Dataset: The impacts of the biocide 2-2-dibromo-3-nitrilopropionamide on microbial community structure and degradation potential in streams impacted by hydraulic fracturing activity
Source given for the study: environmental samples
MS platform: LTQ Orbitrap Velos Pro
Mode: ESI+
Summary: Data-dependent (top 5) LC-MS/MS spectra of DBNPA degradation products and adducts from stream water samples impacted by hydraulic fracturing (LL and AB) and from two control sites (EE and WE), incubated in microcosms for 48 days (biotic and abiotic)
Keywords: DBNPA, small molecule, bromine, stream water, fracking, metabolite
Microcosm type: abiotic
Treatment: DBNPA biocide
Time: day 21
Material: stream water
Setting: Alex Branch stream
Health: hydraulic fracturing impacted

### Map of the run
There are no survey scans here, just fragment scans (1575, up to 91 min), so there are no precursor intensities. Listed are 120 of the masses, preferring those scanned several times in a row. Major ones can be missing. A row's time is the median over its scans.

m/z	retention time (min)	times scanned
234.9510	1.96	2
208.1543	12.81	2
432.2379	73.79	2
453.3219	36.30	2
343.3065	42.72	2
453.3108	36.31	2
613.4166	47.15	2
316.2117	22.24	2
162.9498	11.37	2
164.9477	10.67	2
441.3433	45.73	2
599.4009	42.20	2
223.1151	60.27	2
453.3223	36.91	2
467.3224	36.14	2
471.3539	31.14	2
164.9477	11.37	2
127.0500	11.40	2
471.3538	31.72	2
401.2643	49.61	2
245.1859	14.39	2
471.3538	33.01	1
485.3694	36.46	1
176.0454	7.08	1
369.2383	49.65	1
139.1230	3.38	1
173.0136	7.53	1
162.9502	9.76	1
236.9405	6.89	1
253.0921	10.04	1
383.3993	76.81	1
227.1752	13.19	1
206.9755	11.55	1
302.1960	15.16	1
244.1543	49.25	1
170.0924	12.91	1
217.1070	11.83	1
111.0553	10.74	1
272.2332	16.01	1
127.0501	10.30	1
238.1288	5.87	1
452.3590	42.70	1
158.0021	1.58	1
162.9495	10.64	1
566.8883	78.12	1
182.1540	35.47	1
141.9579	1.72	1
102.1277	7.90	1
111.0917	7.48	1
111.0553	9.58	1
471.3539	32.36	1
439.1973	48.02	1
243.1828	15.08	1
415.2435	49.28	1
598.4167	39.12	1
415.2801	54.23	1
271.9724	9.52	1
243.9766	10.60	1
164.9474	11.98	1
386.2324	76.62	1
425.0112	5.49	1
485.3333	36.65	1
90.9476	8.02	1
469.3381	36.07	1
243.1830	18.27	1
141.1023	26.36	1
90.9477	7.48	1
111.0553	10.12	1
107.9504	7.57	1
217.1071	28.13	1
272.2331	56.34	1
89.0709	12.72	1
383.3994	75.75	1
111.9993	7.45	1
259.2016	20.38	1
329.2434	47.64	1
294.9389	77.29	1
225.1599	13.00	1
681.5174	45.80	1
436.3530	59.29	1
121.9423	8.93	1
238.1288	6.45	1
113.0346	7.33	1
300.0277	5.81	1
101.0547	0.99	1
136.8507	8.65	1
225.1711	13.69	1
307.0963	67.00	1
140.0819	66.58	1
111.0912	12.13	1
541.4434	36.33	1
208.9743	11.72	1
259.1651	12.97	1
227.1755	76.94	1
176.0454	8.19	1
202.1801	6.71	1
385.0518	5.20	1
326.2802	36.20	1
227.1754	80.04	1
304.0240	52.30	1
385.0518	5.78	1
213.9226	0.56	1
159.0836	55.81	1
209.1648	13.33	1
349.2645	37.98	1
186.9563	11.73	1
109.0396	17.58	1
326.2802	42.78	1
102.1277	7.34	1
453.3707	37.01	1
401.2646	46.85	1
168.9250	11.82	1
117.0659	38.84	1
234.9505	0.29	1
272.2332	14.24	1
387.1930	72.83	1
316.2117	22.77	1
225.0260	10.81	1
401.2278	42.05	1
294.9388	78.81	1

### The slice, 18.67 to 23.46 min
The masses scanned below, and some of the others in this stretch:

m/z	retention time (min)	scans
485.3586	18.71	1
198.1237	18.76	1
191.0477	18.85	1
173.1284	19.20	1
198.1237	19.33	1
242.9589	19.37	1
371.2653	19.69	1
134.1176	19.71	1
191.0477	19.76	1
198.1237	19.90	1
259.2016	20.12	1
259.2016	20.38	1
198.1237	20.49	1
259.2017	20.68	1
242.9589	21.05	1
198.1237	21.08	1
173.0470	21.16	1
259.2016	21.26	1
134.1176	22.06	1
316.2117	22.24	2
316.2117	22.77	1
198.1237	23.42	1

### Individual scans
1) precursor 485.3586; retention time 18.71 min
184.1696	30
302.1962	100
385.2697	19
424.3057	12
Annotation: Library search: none. Tentative formulas, best first: C26H49N2O6+ 0.42.

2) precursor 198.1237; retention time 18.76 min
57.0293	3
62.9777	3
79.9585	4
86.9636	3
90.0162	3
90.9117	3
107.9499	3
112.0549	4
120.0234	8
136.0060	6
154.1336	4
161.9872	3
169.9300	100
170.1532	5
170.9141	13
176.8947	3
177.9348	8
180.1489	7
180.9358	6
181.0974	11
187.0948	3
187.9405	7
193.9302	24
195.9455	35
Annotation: Ion formula probably C9H16N3O2+. Some main peaks are unassigned, so the spectrum may be mixed.

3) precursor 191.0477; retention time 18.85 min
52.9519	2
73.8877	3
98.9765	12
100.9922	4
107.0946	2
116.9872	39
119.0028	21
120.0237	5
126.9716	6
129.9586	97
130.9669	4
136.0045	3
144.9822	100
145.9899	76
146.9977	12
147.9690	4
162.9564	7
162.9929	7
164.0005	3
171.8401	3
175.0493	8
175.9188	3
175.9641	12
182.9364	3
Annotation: Reads as metal adduct ion. Confidence 0.59.

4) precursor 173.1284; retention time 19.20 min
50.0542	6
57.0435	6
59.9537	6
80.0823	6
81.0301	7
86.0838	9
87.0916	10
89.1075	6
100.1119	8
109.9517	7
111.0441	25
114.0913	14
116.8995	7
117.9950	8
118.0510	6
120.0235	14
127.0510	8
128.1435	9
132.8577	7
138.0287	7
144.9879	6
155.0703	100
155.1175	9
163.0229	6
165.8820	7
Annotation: Ion formula probably C8H17N2O2+. The call may need more than this one scan. Some main peaks are unassigned, so the spectrum may be mixed.

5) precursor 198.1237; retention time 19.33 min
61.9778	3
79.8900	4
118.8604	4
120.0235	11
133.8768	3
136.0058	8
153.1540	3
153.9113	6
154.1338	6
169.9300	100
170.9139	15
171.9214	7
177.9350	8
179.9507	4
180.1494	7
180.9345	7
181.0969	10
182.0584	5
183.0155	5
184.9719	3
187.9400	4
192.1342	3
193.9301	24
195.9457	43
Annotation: Assigned product ions: 181.0969 C9H13N2O2+, 154.1338 C8H16N3+. Ion formula probably C9H16N3O2+. Some main peaks are unassigned, so the spectrum may be mixed.

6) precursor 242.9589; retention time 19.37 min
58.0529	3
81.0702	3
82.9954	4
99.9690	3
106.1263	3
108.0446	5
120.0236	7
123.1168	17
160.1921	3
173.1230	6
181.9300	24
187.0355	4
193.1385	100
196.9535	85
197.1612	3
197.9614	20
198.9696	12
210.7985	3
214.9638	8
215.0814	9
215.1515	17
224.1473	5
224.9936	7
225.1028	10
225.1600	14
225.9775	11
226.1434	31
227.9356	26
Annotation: Reads as iron adduct ion (FeC7H7O6+). Confidence 0.52.

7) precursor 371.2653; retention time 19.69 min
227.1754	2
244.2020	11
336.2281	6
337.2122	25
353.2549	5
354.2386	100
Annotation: Fragment formulas: 354.2386 C18H32N3O4+, 244.2020 C12H26N3O2+. [M+H]+ of C18H34N4O4; a weak lead is N'-[6-[(6-amino-6-oxohexanoyl)amino]hexyl]hexanediamide, NC(=O)CCCCC(=O)NCCCCCCNC(=O)CCCCC(N)=O or something close to it. Confidence 0.50.
Structure candidates for C18H34N4O4 [M+H]+, most likely first: N'-[6-[(6-amino-6-oxohexanoyl)amino]hexyl]hexanediamide, NC(=O)CCCCC(=O)NCCCCCCNC(=O)CCCCC(N)=O: 23% | something else: 77%

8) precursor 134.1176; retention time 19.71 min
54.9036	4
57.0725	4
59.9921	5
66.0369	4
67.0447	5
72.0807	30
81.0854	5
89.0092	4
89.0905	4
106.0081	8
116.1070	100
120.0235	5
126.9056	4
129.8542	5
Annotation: Ion formula probably C6H16NO2+. The call may need more than this one scan. Confidence 0.84.

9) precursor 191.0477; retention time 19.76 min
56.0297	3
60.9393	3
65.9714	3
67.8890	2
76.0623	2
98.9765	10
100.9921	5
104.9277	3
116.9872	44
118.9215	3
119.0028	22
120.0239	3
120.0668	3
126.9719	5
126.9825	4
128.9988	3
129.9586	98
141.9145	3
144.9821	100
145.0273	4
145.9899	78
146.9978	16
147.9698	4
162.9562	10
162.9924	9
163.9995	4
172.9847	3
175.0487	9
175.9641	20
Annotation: Reads as metal adduct ion. Confidence 0.59.

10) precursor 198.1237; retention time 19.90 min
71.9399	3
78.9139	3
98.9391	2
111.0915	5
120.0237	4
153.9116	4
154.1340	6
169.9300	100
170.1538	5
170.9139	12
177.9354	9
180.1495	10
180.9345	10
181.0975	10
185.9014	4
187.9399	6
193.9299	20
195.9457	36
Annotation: Assigned product ions: 181.0975 C9H13N2O2+, 154.1340 C8H16N3+, 111.0915 C6H11N2+. Ion formula probably C9H16N3O2+. Some main peaks are unassigned, so the spectrum may be mixed.

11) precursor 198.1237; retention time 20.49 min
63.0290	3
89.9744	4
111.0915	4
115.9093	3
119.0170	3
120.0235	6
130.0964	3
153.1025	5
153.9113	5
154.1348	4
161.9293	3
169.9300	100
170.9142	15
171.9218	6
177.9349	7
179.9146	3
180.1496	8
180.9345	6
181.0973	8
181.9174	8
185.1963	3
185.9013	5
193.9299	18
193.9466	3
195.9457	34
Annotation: Assigned ions: 181.0973 C9H13N2O2+, 154.1348 C8H16N3+, 153.1025 C8H13N2O+. Ion formula probably C9H16N3O2+. Some main peaks are unassigned, so the spectrum may be mixed.

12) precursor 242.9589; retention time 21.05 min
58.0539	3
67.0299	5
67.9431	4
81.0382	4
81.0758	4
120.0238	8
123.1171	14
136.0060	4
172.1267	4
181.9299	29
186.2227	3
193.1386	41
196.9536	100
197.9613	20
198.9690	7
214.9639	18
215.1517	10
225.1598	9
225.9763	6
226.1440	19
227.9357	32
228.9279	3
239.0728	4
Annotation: Reads as iron adduct ion (FeC7H7O6+). Confidence 0.52.

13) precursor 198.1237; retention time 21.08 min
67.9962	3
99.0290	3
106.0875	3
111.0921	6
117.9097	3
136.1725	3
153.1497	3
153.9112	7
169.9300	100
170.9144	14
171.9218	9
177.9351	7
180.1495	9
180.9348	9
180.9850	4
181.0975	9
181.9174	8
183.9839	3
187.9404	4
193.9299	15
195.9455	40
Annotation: Peaks explained: 181.0975 C9H13N2O2+, 111.0921 C6H11N2+. Ion formula probably C9H16N3O2+. Some main peaks are unassigned, so the spectrum may be mixed.

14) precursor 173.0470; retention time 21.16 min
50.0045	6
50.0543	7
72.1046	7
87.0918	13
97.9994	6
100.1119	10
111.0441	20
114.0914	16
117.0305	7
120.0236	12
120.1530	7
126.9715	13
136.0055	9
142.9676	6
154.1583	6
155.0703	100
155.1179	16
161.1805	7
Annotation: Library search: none. Formula: undetermined.

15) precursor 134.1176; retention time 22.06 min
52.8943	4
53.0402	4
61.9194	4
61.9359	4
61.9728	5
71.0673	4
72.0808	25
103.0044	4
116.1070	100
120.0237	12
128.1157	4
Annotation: Ion formula probably C6H16NO2+. Another ion of the same compound would help confirm this. Confidence 0.80.

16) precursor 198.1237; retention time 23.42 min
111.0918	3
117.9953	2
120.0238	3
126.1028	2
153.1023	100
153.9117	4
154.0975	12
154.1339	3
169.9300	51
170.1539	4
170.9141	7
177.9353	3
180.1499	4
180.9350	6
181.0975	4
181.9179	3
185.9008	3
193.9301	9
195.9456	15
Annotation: The ion is C9H16N3O2+. Confidence 0.94.

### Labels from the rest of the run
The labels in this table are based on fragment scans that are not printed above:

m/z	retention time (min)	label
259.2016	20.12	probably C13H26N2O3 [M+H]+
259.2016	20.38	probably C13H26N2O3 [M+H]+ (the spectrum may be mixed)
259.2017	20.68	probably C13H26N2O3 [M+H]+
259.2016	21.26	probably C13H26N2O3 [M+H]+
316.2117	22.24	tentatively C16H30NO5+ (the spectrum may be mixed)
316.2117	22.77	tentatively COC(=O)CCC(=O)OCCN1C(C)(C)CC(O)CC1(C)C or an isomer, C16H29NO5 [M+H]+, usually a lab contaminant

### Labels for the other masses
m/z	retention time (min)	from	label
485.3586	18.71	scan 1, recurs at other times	unknown (perhaps background, or a peak's tail)
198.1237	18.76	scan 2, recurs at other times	tentatively C9H16N3O2+ (the spectrum may be mixed) (perhaps background, or a peak's tail)
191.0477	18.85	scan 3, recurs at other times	probably a metal adduct ion (perhaps background, or a peak's tail)
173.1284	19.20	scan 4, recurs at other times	tentatively C8H17N2O2+ (the spectrum may be mixed) (perhaps background, or a peak's tail)
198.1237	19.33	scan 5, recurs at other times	tentatively C9H16N3O2+ (the spectrum may be mixed) (perhaps background, or a peak's tail)
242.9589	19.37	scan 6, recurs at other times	probably an iron adduct ion (perhaps background, or a peak's tail)
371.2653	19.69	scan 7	tentatively N'-[6-[(6-amino-6-oxohexanoyl)amino]hexyl]hexanediamide or an isomer, C18H34N4O4 [M+H]+, usually a lab contaminant
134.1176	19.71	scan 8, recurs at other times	tentatively C6H16NO2+ (perhaps background, or a peak's tail)
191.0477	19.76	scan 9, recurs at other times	probably a metal adduct ion (perhaps background, or a peak's tail)
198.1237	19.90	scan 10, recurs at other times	tentatively C9H16N3O2+ (the spectrum may be mixed) (perhaps background, or a peak's tail)
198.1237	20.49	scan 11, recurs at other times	tentatively C9H16N3O2+ (the spectrum may be mixed) (perhaps background, or a peak's tail)
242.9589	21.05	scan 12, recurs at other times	probably an iron adduct ion (perhaps background, or a peak's tail)
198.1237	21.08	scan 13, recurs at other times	tentatively C9H16N3O2+ (the spectrum may be mixed) (perhaps background, or a peak's tail)
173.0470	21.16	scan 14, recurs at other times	unknown (perhaps background, or a peak's tail)
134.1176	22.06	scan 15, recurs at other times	tentatively C6H16NO2+ (perhaps background, or a peak's tail)
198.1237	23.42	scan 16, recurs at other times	C9H16N3O2+ (perhaps background, or a peak's tail)